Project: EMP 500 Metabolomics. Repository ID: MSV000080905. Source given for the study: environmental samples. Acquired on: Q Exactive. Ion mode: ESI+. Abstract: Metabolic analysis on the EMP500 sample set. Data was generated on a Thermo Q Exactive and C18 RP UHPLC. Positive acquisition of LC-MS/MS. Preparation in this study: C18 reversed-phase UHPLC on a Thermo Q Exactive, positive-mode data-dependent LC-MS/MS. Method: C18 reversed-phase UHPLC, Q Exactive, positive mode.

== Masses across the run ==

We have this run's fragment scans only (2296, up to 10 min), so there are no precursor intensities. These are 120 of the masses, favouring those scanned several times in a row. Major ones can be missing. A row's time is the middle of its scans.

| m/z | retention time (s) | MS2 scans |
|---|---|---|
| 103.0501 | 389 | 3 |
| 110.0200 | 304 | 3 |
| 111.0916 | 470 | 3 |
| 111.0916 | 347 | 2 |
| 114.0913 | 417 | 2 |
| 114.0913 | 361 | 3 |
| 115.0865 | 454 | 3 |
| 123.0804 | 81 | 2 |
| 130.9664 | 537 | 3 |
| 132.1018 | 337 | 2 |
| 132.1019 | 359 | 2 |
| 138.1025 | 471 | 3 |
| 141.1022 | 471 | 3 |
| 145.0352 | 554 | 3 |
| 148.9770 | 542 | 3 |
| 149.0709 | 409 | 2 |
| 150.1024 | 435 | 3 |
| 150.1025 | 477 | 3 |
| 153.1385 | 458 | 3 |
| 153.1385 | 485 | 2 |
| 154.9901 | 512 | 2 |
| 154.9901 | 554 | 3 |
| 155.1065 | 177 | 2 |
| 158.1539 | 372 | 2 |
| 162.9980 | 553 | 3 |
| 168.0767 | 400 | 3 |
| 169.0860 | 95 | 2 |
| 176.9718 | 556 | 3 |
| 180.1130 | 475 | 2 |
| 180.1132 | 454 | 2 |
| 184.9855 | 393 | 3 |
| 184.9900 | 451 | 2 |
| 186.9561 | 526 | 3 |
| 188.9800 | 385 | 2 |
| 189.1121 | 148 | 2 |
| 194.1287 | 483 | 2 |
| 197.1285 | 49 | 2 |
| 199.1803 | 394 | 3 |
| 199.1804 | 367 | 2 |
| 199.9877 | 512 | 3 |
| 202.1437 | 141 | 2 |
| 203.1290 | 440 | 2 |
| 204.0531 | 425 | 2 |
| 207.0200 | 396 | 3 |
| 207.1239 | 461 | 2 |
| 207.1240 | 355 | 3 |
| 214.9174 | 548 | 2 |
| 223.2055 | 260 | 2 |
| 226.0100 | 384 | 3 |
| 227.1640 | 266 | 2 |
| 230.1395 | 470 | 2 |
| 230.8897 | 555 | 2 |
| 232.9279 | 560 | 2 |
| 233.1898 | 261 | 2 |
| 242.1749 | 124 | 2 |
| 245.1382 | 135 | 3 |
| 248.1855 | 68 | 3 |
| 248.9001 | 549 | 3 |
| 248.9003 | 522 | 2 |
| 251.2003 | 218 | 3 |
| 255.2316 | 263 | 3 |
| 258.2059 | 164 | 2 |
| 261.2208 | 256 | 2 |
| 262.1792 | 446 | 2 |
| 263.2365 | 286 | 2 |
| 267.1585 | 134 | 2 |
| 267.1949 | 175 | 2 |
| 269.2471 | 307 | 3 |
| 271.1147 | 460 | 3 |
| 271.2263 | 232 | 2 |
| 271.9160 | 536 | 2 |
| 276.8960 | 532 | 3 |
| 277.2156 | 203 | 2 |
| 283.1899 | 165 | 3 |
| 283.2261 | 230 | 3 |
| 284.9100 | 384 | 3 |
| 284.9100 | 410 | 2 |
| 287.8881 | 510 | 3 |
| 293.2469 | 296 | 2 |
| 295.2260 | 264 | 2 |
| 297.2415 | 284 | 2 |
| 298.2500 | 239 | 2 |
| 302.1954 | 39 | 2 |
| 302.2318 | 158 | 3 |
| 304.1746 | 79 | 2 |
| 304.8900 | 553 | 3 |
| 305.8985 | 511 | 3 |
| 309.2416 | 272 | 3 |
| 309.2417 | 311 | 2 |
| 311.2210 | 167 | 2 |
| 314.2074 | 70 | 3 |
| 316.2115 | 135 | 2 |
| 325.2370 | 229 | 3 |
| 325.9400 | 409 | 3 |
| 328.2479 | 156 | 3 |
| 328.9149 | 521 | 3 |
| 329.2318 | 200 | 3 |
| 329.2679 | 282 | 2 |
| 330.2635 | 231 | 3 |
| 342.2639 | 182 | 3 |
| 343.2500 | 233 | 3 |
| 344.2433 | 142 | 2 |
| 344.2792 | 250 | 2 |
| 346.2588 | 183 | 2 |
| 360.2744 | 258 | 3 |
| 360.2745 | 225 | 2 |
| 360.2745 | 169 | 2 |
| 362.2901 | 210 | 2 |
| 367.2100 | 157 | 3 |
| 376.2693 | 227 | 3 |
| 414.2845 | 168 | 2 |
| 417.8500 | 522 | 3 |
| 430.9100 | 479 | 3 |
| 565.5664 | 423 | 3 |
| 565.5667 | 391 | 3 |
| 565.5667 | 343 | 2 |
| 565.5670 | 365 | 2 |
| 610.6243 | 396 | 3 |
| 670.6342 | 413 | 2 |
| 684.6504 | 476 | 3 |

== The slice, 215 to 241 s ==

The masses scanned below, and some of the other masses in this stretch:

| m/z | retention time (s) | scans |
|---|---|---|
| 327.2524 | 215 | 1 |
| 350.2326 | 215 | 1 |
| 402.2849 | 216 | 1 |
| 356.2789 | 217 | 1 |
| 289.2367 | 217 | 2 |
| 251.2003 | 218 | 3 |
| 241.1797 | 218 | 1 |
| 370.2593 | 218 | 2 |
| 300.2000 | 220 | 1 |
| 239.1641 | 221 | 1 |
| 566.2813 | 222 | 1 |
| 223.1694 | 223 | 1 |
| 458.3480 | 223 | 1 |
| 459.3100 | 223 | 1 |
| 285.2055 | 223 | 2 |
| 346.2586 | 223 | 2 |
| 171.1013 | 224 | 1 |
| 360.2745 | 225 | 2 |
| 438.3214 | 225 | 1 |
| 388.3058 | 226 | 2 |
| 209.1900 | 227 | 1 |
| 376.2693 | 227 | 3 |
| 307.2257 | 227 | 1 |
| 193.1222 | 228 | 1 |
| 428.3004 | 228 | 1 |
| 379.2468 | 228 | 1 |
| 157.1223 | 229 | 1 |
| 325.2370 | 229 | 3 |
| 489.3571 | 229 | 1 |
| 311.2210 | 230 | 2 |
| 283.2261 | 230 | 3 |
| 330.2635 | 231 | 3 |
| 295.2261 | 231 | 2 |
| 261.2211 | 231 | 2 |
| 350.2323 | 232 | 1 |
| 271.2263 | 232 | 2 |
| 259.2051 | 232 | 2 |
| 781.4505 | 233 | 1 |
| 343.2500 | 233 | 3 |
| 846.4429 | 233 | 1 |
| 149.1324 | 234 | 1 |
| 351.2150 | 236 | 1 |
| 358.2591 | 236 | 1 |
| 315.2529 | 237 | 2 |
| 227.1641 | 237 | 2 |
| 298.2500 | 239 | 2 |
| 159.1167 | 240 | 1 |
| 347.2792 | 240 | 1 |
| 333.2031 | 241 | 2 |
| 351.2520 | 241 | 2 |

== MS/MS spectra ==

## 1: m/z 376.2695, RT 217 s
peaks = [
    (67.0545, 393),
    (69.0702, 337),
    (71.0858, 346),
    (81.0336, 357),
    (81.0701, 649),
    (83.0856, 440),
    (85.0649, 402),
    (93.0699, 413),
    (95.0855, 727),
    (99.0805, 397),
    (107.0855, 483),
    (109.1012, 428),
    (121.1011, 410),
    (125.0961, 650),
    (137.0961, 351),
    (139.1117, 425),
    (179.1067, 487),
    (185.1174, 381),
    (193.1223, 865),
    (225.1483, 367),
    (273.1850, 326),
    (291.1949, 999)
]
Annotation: Tentative composition C19H38NO6+. This ion alone may not settle the call.
Peaks: 291.1949 C18H27O3+; 273.1850 C18H25O2+; 193.1223 C12H17O2+; 185.1174 C10H17O3+; 179.1067 C11H15O2+; 139.1117 C9H15O+; 137.0961 C9H13O+; 125.0961 C8H13O+; 109.1012 C8H13+; 107.0855 C8H11+; 99.0805 C6H11O+; 95.0855 C7H11+; 93.0699 C7H9+; 85.0649 C5H9O+; 83.0856 C6H11+; 81.0701 C6H9+; 81.0336 C5H5O+; 71.0858 C5H11+; 69.0702 C5H9+; 67.0545 C5H7+

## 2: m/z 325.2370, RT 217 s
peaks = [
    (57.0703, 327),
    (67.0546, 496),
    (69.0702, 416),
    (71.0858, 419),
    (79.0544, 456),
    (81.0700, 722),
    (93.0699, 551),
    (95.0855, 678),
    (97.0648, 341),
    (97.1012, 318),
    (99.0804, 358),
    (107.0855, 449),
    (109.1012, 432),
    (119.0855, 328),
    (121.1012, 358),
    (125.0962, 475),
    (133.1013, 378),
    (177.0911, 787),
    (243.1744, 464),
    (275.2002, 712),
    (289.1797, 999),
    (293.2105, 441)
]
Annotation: Ion formula C19H33O4+; adduct and structure open.
Peaks: 293.2105 C18H29O3+ (loss of CH4O); 275.2002 C18H27O2+; 243.1744 C17H23O+; 177.0911 C11H13O2+; 133.1013 C10H13+; 125.0962 C8H13O+; 119.0855 C9H11+; 109.1012 C8H13+; 107.0855 C8H11+; 99.0804 C6H11O+; 97.1012 C7H13+; 97.0648 C6H9O+; 95.0855 C7H11+; 93.0699 C7H9+; 81.0700 C6H9+; 79.0544 C6H7+; 71.0858 C5H11+; 69.0702 C5H9+; 67.0546 C5H7+; 57.0703 C4H9+

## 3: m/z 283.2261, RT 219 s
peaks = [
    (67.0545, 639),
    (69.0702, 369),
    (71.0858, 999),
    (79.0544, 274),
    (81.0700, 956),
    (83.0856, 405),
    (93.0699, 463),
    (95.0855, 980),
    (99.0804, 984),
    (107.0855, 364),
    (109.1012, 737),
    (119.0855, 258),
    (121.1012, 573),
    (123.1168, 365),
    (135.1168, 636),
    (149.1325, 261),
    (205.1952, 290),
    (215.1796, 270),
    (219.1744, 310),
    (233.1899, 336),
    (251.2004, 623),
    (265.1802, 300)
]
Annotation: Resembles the [M+H]+ spectrum of FA 18:3;O (m/z 295.2268); the precursor differs by -C. So [M+H]+ of C17H30O3. The link is tentative.
Peaks: 149.1325 C11H17+; 135.1168 C10H15+; 123.1168 C9H15+; 119.0855 C9H11+; 109.1012 C8H13+; 107.0855 C8H11+; 99.0804 C6H11O+; 95.0855 C7H11+; 93.0699 C7H9+; 83.0856 C6H11+; 81.0700 C6H9+; 79.0544 C6H7+; 71.0858 C5H11+; 69.0702 C5H9+; 67.0545 C5H7+

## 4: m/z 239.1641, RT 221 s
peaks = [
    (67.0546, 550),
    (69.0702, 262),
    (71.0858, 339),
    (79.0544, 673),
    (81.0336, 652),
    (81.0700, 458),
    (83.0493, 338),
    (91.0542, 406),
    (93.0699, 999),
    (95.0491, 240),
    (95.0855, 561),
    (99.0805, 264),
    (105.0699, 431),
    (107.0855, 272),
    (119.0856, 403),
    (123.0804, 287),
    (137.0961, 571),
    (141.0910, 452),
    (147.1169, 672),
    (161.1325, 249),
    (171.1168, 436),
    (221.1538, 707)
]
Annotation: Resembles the [M+H]+ spectrum of FA 18:3;O (m/z 295.2268); the precursor differs by -C4H8. Likely C14H22O3, observed as [M+H]+. Suggests C4H8 fewer (shorter chain). The formula is firmer than the structure.
Peaks: 221.1538 C14H21O2+ (loss of H2O); 171.1168 C13H15+; 161.1325 C12H17+ (loss of C2H6O3); 147.1169 C11H15+ (loss of C3H8O3); 137.0961 C9H13O+; 123.0804 C8H11O+; 119.0856 C9H11+; 107.0855 C8H11+; 105.0699 C8H9+; 99.0805 C6H11O+; 95.0855 C7H11+; 95.0491 C6H7O+; 93.0699 C7H9+; 91.0542 C7H7+; 83.0493 C5H7O+; 81.0700 C6H9+; 81.0336 C5H5O+; 79.0544 C6H7+; 71.0858 C5H11+; 69.0702 C5H9+; 67.0546 C5H7+

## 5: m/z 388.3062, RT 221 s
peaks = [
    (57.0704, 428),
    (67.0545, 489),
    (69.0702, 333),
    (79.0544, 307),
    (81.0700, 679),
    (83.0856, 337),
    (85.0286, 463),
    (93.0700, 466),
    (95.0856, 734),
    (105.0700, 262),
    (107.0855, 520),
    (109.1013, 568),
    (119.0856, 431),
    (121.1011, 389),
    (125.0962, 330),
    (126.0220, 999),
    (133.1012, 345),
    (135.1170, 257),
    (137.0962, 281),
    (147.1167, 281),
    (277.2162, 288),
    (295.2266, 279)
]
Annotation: Ion C21H42NO5+, likely [M+NH4]+ of C21H38O5; structure open.
Peaks: 295.2266 C18H31O3+; 277.2162 C18H29O2+; 147.1167 C11H15+; 137.0962 C9H13O+; 135.1170 C10H15+; 133.1012 C10H13+; 125.0962 C8H13O+; 119.0856 C9H11+; 109.1013 C8H13+; 107.0855 C8H11+; 105.0700 C8H9+; 95.0856 C7H11+; 93.0700 C7H9+; 85.0286 C4H5O2+; 83.0856 C6H11+; 81.0700 C6H9+; 79.0544 C6H7+; 69.0702 C5H9+; 67.0545 C5H7+; 57.0704 C4H9+

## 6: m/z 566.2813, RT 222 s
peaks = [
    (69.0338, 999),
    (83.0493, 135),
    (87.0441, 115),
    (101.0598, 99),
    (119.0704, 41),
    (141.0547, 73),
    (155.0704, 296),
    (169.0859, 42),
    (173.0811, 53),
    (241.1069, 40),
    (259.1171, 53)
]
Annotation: Ion C25H44NO13+, likely [M+NH4]+ of C25H40O13; structure open.
Peaks: 259.1171 C12H19O6+; 173.0811 C8H13O4+; 169.0859 C9H13O3+; 155.0704 C8H11O3+; 141.0547 C7H9O3+; 119.0704 C5H11O3+; 101.0598 C5H9O2+; 87.0441 C4H7O2+; 83.0493 C5H7O+; 69.0338 C4H5O+
Possible structures for C25H40O13 [M+NH4]+ (probability): 0.20 COC(=O)CC(C)OC(=O)CC(C)OC(=O)CC(C)OC(=O)CC(C)OC(=O)CC(C)OC(=O)CC(C)O (in silico); 0.80 other

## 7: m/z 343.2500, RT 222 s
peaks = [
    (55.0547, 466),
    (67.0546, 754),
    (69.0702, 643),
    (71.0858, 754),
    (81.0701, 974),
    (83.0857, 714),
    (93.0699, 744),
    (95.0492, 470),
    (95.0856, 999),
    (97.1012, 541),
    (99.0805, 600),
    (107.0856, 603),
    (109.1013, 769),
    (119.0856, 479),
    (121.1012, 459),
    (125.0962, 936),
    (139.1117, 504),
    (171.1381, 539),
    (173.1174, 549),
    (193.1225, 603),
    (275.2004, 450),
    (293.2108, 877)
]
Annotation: Tentative composition C19H35O5+.
Peaks: 293.2108 C18H29O3+; 275.2004 C18H27O2+; 173.1174 C9H17O3+; 171.1381 C10H19O2+; 139.1117 C9H15O+; 125.0962 C8H13O+; 119.0856 C9H11+; 109.1013 C8H13+; 107.0856 C8H11+; 99.0805 C6H11O+; 97.1012 C7H13+; 95.0856 C7H11+; 95.0492 C6H7O+; 93.0699 C7H9+; 83.0857 C6H11+; 81.0701 C6H9+; 71.0858 C5H11+; 69.0702 C5H9+; 67.0546 C5H7+; 55.0547 C4H7+

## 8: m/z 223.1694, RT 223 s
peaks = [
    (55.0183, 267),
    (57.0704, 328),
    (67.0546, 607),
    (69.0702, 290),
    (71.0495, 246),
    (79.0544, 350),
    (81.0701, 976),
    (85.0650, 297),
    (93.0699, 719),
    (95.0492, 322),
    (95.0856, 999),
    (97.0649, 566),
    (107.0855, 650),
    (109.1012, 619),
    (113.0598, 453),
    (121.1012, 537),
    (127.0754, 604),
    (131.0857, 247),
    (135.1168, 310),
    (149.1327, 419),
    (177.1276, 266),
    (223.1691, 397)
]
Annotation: Ion formula C14H23O2+; adduct and structure open.
Peaks: 223.1691 precursor; 177.1276 C12H17O+ (loss of C2H6O); 149.1327 C11H17+ (loss of C3H6O2); 135.1168 C10H15+ (loss of C4H8O2); 127.0754 C7H11O2+ (loss of C7H12); 113.0598 C6H9O2+; 109.1012 C8H13+; 107.0855 C8H11+; 97.0649 C6H9O+; 95.0856 C7H11+; 95.0492 C6H7O+; 93.0699 C7H9+; 85.0650 C5H9O+; 81.0701 C6H9+; 79.0544 C6H7+; 71.0495 C4H7O+; 69.0702 C5H9+; 67.0546 C5H7+; 57.0704 C4H9+; 55.0183 C3H3O+

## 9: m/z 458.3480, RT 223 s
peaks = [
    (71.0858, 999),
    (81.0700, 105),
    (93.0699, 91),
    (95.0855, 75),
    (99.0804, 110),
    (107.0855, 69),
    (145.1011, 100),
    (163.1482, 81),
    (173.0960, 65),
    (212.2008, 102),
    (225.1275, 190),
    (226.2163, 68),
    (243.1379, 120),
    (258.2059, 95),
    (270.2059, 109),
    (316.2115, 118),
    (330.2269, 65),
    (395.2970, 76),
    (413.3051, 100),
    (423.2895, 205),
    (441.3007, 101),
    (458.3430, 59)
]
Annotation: Tentative composition C25H48NO6+. This scan alone may not settle the call.
Peaks: 458.3430 precursor; 330.2269 C17H32NO5+; 316.2115 C16H30NO5+; 270.2059 C15H28NO3+; 258.2059 C14H28NO3+; 243.1379 C16H19O2+; 226.2163 C14H28NO+; 225.1275 C16H17O+; 212.2008 C13H26NO+; 173.0960 C12H13O+; 163.1482 C12H19+; 145.1011 C11H13+; 107.0855 C8H11+; 99.0804 C6H11O+; 95.0855 C7H11+; 93.0699 C7H9+; 81.0700 C6H9+; 71.0858 C5H11+

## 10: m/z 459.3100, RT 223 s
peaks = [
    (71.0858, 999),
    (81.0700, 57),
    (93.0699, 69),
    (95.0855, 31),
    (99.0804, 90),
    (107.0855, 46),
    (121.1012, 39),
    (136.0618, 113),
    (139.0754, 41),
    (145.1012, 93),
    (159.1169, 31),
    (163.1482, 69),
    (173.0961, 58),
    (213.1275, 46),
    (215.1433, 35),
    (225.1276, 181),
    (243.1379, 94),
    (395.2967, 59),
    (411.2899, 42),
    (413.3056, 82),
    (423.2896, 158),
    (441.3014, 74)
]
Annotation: Ion formula C28H43O5+; adduct and structure open.
Peaks: 441.3014 C28H41O4+ (loss of H2O); 423.2896 C28H39O3+ (loss of 2 H2O); 413.3056 C27H41O3+ (loss of CH2O2); 411.2899 C27H39O3+ (loss of CH4O2); 243.1379 C16H19O2+; 225.1276 C16H17O+; 213.1275 C15H17O+; 173.0961 C12H13O+; 163.1482 C12H19+; 145.1012 C11H13+; 139.0754 C8H11O2+; 107.0855 C8H11+; 99.0804 C6H11O+; 93.0699 C7H9+; 81.0700 C6H9+; 71.0858 C5H11+

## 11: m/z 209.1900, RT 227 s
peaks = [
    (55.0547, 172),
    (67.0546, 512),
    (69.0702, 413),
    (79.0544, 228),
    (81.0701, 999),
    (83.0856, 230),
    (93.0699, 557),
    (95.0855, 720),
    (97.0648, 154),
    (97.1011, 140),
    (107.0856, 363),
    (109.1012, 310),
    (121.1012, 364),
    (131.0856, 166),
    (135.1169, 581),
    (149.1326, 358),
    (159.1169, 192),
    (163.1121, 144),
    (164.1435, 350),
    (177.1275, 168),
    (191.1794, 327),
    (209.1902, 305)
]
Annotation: Ion formula C14H25O+; adduct and structure open.
Peaks: 209.1902 precursor; 191.1794 C14H23+ (loss of H2O); 149.1326 C11H17+ (loss of C3H8O); 135.1169 C10H15+ (loss of C4H10O); 109.1012 C8H13+; 107.0856 C8H11+; 97.1011 C7H13+; 97.0648 C6H9O+; 95.0855 C7H11+; 93.0699 C7H9+; 83.0856 C6H11+; 81.0701 C6H9+; 79.0544 C6H7+; 69.0702 C5H9+; 67.0546 C5H7+; 55.0547 C4H7+

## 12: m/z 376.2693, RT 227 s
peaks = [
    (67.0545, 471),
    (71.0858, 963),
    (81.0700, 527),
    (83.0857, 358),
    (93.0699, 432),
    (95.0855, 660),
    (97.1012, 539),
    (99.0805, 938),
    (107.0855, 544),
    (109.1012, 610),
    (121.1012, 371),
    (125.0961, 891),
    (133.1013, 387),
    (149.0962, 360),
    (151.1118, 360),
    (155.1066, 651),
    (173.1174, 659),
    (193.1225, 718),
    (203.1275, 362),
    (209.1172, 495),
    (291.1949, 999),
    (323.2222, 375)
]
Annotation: Ion C19H38NO6+, likely [M+NH4]+ of C19H34O6; structure open. This scan alone may not settle the call.
Peaks: 323.2222 C19H31O4+ (loss of 2 H2O + NH3); 291.1949 C18H27O3+; 203.1275 C10H19O4+; 193.1225 C12H17O2+; 173.1174 C9H17O3+; 155.1066 C9H15O2+; 151.1118 C10H15O+; 149.0962 C10H13O+; 133.1013 C10H13+; 125.0961 C8H13O+; 109.1012 C8H13+; 107.0855 C8H11+; 99.0805 C6H11O+; 97.1012 C7H13+; 95.0855 C7H11+; 93.0699 C7H9+; 83.0857 C6H11+; 81.0700 C6H9+; 71.0858 C5H11+; 67.0545 C5H7+

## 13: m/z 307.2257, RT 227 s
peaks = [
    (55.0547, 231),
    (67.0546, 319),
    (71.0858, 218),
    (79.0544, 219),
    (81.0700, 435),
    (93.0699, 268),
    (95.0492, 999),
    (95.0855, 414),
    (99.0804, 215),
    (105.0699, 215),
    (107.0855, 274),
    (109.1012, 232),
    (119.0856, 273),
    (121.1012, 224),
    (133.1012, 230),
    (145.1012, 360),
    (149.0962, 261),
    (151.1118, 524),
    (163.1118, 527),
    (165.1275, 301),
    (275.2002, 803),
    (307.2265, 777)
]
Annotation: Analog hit: FA 18:3;O2 | [M+H-H2O]+ | delta +14.0157 | +CH2. Ion formula C19H31O3+. Reads as one more CH2 (methylated form or homolog).
Peaks: 307.2265 precursor; 275.2002 C18H27O2+ (loss of CH4O); 165.1275 C11H17O+; 163.1118 C11H15O+; 151.1118 C10H15O+; 149.0962 C10H13O+; 145.1012 C11H13+; 133.1012 C10H13+; 119.0856 C9H11+; 109.1012 C8H13+; 107.0855 C8H11+; 105.0699 C8H9+; 99.0804 C6H11O+; 95.0855 C7H11+; 95.0492 C6H7O+; 93.0699 C7H9+; 81.0700 C6H9+; 79.0544 C6H7+; 71.0858 C5H11+; 67.0546 C5H7+; 55.0547 C4H7+

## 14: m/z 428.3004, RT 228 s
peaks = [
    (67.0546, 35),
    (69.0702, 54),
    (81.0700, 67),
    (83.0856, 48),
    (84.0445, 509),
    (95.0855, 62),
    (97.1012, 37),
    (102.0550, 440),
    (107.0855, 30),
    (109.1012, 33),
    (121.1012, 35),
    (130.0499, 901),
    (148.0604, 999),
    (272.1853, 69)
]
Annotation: Ion C23H42NO6+, likely [M+H]+ of C23H41NO6; structure open.
Peaks: 272.1853 C14H26NO4+; 148.0604 C5H10NO4+; 130.0499 C5H8NO3+; 102.0550 C4H8NO2+; 95.0855 C7H11+; 84.0445 C4H6NO+; 83.0856 C6H11+; 81.0700 C6H9+; 69.0702 C5H9+

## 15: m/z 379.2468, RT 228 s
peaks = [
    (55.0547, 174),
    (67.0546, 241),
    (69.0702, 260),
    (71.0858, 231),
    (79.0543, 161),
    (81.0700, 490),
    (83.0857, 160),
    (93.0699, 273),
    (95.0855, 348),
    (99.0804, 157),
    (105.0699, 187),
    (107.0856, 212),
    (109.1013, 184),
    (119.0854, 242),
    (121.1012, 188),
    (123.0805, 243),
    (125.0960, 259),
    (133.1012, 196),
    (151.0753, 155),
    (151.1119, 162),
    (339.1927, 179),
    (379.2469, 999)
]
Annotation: Ion C22H35O5+, likely [M+H]+ of C22H34O5; structure open. Likely class: Prenol lipids.
Peaks: 379.2469 precursor; 151.1119 C10H15O+; 151.0753 C9H11O2+; 133.1012 C10H13+; 125.0960 C8H13O+; 123.0805 C8H11O+; 119.0854 C9H11+; 109.1013 C8H13+; 107.0856 C8H11+; 105.0699 C8H9+; 99.0804 C6H11O+; 95.0855 C7H11+; 93.0699 C7H9+; 83.0857 C6H11+; 81.0700 C6H9+; 79.0543 C6H7+; 71.0858 C5H11+; 69.0702 C5H9+; 67.0546 C5H7+; 55.0547 C4H7+

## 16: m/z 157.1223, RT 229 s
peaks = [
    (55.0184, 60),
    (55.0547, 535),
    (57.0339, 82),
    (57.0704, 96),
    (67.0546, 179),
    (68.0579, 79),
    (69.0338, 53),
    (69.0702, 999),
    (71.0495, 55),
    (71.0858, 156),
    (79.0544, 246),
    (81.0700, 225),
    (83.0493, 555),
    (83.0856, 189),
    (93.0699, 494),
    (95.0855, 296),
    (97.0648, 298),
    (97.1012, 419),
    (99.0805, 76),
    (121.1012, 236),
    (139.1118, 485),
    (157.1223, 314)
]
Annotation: Ion formula C9H17O2+; adduct and structure open. Likely class: Lactones.
Peaks: 157.1223 precursor; 139.1118 C9H15O+ (loss of H2O); 99.0805 C6H11O+ (loss of C3H6O); 97.1012 C7H13+ (loss of C2H4O2); 97.0648 C6H9O+ (loss of C3H8O); 95.0855 C7H11+ (loss of C2H6O2); 93.0699 C7H9+; 83.0856 C6H11+ (loss of C3H6O2); 83.0493 C5H7O+ (loss of C4H10O); 81.0700 C6H9+ (loss of C3H8O2); 79.0544 C6H7+; 71.0858 C5H11+ (loss of C4H6O2); 71.0495 C4H7O+ (loss of C5H10O); 69.0702 C5H9+ (loss of C4H8O2); 69.0338 C4H5O+ (loss of C5H12O); 67.0546 C5H7+ (loss of C4H10O2); 57.0704 C4H9+; 57.0339 C3H5O+; 55.0547 C4H7+; 55.0184 C3H3O+

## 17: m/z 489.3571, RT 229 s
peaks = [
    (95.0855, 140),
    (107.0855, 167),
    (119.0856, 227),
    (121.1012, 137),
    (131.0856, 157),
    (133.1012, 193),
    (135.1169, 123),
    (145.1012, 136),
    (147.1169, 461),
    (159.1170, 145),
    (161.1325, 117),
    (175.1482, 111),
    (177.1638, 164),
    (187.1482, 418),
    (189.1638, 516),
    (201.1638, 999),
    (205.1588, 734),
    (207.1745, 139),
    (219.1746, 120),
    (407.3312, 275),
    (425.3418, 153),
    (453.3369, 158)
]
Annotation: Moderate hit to euscaphic acid, CC1CCC2(C(=O)O)CCC3(C)C(=CCC4C5(C)CC(O)C(O)C(C)(C)C5CCC43C)C2C1(C)O; C30H48O5 as [M+H]+. The formula is firmer than the structure. Ambiguous: arjunic acid (CC1(C)CCC2(C(=O)O)CCC3(C)C(=CCC4C5(C)CC(O)C(O)C(C)(C)C5CCC43C)C2C1O) fits too.
Peaks: 453.3369 C30H45O3+ (loss of 2 H2O); 425.3418 C29H45O2+ (loss of CH2O2 + H2O); 407.3312 C29H43O+; 219.1746 C15H23O+; 207.1745 C14H23O+; 205.1588 C14H21O+; 201.1638 C15H21+; 189.1638 C14H21+; 187.1482 C14H19+; 177.1638 C13H21+; 175.1482 C13H19+; 161.1325 C12H17+; 159.1170 C12H15+; 147.1169 C11H15+; 145.1012 C11H13+; 135.1169 C10H15+; 133.1012 C10H13+; 131.0856 C10H11+; 119.0856 C9H11+; 107.0855 C8H11+

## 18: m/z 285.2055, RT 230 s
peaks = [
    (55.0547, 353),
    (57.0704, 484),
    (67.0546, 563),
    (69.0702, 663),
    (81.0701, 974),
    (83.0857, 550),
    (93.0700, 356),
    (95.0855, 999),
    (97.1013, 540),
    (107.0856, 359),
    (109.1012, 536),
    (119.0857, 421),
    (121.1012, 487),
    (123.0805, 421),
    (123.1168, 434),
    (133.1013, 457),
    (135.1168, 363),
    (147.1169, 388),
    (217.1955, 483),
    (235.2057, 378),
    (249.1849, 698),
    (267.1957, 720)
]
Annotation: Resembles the [M+H]+ spectrum of Nephromopsic acid (CCCCCCCCCCCCCC1OC(=O)C(C)C1C(=O)O, m/z 327.2530); the precursor differs by -C3H6. So [M+H]+ of C16H28O4. Probably C3H6 fewer (shorter chain); the site is not known. The formula is firmer than the structure.
Peaks: 267.1957 C16H27O3+ (loss of H2O); 249.1849 C16H25O2+ (loss of 2 H2O); 147.1169 C11H15+; 135.1168 C10H15+; 133.1013 C10H13+; 123.1168 C9H15+; 123.0805 C8H11O+; 119.0857 C9H11+; 109.1012 C8H13+; 107.0856 C8H11+; 97.1013 C7H13+; 95.0855 C7H11+; 93.0700 C7H9+; 83.0857 C6H11+; 81.0701 C6H9+; 69.0702 C5H9+; 67.0546 C5H7+; 57.0704 C4H9+; 55.0547 C4H7+

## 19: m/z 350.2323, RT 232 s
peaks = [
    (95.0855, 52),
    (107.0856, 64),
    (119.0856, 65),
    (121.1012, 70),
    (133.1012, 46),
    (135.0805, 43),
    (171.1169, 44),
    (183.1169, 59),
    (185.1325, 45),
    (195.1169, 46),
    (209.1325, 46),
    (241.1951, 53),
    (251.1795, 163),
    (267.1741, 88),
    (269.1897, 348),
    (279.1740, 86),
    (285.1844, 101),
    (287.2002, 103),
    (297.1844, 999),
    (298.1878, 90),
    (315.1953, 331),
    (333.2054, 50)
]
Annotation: Ion C20H32NO4+, likely [M+NH4]+ of C20H28O4; structure open.
Peaks: 333.2054 C20H29O4+ (loss of NH3); 315.1953 C20H27O3+ (loss of H2O + NH3); 297.1844 C20H25O2+ (loss of 2 H2O + NH3); 287.2002 C19H27O2+ (loss of CH5NO2); 285.1844 C19H25O2+; 279.1740 C20H23O+; 269.1897 C19H25O+; 267.1741 C19H23O+; 251.1795 C19H23+; 241.1951 C18H25+; 185.1325 C14H17+; 183.1169 C14H15+; 171.1169 C13H15+; 135.0805 C9H11O+; 133.1012 C10H13+; 119.0856 C9H11+; 107.0856 C8H11+; 95.0855 C7H11+

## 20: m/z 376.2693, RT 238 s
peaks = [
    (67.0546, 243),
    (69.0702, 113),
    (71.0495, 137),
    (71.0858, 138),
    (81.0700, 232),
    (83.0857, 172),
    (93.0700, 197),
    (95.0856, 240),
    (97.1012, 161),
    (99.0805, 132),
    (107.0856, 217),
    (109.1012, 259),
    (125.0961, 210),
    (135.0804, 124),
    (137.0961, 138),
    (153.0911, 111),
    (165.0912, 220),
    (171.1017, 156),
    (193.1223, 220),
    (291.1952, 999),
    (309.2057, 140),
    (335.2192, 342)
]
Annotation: Ion C19H38NO6+, likely [M+NH4]+ of C19H34O6; structure open.
Peaks: 309.2057 C18H29O4+; 291.1952 C18H27O3+; 193.1223 C12H17O2+; 171.1017 C9H15O3+; 165.0912 C10H13O2+; 153.0911 C9H13O2+; 137.0961 C9H13O+; 135.0804 C9H11O+; 125.0961 C8H13O+; 109.1012 C8H13+; 107.0856 C8H11+; 99.0805 C6H11O+; 97.1012 C7H13+; 95.0856 C7H11+; 93.0700 C7H9+; 83.0857 C6H11+; 81.0700 C6H9+; 71.0858 C5H11+; 71.0495 C4H7O+; 69.0702 C5H9+; 67.0546 C5H7+

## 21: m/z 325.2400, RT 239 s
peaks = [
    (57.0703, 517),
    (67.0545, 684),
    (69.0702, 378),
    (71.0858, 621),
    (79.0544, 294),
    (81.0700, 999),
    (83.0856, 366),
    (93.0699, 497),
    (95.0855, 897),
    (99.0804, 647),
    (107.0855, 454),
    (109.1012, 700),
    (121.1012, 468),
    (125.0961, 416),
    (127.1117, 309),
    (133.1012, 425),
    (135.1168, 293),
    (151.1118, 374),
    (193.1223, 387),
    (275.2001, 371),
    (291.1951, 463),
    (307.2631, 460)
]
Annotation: By mass alone: 135.1168 C10H15+, 133.1012 C10H13+, 125.0961 C8H13O+, 109.1012 C8H13+, 107.0855 C8H11+, 99.0804 C6H11O+, 95.0855 C7H11+, 93.0699 C7H9+, 83.0856 C6H11+, 81.0700 C6H9+, 79.0544 C6H7+, 71.0858 C5H11+, 69.0702 C5H9+, 67.0545 C5H7+, 57.0703 C4H9+. No formula scored well. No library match. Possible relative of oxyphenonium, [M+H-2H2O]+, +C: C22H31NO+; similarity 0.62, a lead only.

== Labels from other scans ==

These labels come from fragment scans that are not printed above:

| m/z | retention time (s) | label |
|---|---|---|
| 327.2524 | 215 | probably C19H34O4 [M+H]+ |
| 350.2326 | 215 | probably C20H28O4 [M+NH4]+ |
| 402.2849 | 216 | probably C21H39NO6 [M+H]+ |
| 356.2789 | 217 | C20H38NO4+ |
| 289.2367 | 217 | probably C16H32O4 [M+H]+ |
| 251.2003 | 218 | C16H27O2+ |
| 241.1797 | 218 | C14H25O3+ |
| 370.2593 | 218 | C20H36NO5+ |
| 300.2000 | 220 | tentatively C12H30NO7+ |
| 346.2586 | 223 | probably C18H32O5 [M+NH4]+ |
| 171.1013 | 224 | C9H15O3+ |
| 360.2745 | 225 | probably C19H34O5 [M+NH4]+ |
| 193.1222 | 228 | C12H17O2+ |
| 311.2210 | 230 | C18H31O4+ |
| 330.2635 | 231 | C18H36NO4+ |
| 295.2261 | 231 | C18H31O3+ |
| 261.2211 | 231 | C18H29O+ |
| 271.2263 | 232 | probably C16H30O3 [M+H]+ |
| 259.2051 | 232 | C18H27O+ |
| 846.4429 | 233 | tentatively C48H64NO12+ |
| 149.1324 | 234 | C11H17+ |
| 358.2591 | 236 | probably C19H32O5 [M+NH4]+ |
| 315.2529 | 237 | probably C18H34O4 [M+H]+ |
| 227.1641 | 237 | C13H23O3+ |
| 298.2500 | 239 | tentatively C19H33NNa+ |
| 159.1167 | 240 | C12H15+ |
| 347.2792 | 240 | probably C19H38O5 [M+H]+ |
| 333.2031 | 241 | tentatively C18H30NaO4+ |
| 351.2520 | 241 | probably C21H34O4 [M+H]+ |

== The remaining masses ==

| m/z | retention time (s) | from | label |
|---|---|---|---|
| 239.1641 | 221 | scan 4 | probably C14H22O3 [M+H]+ |
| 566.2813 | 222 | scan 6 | probably C25H40O13 [M+NH4]+ |
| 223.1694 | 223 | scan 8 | C14H23O2+ |
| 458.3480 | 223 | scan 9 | tentatively C25H48NO6+ |
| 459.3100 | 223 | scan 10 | C28H43O5+ |
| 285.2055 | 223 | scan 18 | probably C16H28O4 [M+H]+ |
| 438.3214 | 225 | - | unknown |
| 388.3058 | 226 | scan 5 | probably C21H38O5 [M+NH4]+ |
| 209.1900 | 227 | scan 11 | C14H25O+ |
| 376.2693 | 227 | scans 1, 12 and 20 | probably C19H34O6 [M+NH4]+ |
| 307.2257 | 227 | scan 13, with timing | probably [M+H-2H2O]+ of the molecule that gives 360.2745 (C19H34O5) |
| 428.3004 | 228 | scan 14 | probably C23H41NO6 [M+H]+ |
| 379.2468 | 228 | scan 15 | probably C22H34O5 [M+H]+ |
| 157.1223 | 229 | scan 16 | C9H17O2+ |
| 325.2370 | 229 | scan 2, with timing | probably [M+H-H2O]+ of the molecule that gives 360.2745 (C19H34O5) |
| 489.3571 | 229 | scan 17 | tentatively euscaphic acid or an isomer, C30H48O5 [M+H]+ |
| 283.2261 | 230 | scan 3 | probably C17H30O3 [M+H]+ |
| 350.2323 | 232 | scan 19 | probably C20H28O4 [M+NH4]+ |
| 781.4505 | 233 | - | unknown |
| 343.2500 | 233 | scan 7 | tentatively C19H35O5+ |
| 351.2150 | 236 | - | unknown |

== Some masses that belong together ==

- At 225 s, 3 masses probably come from one molecule, C19H34O5: 360.2745 [M+NH4]+, 325.2370 [M+H-H2O]+ and 307.2257 [M+H-2H2O]+.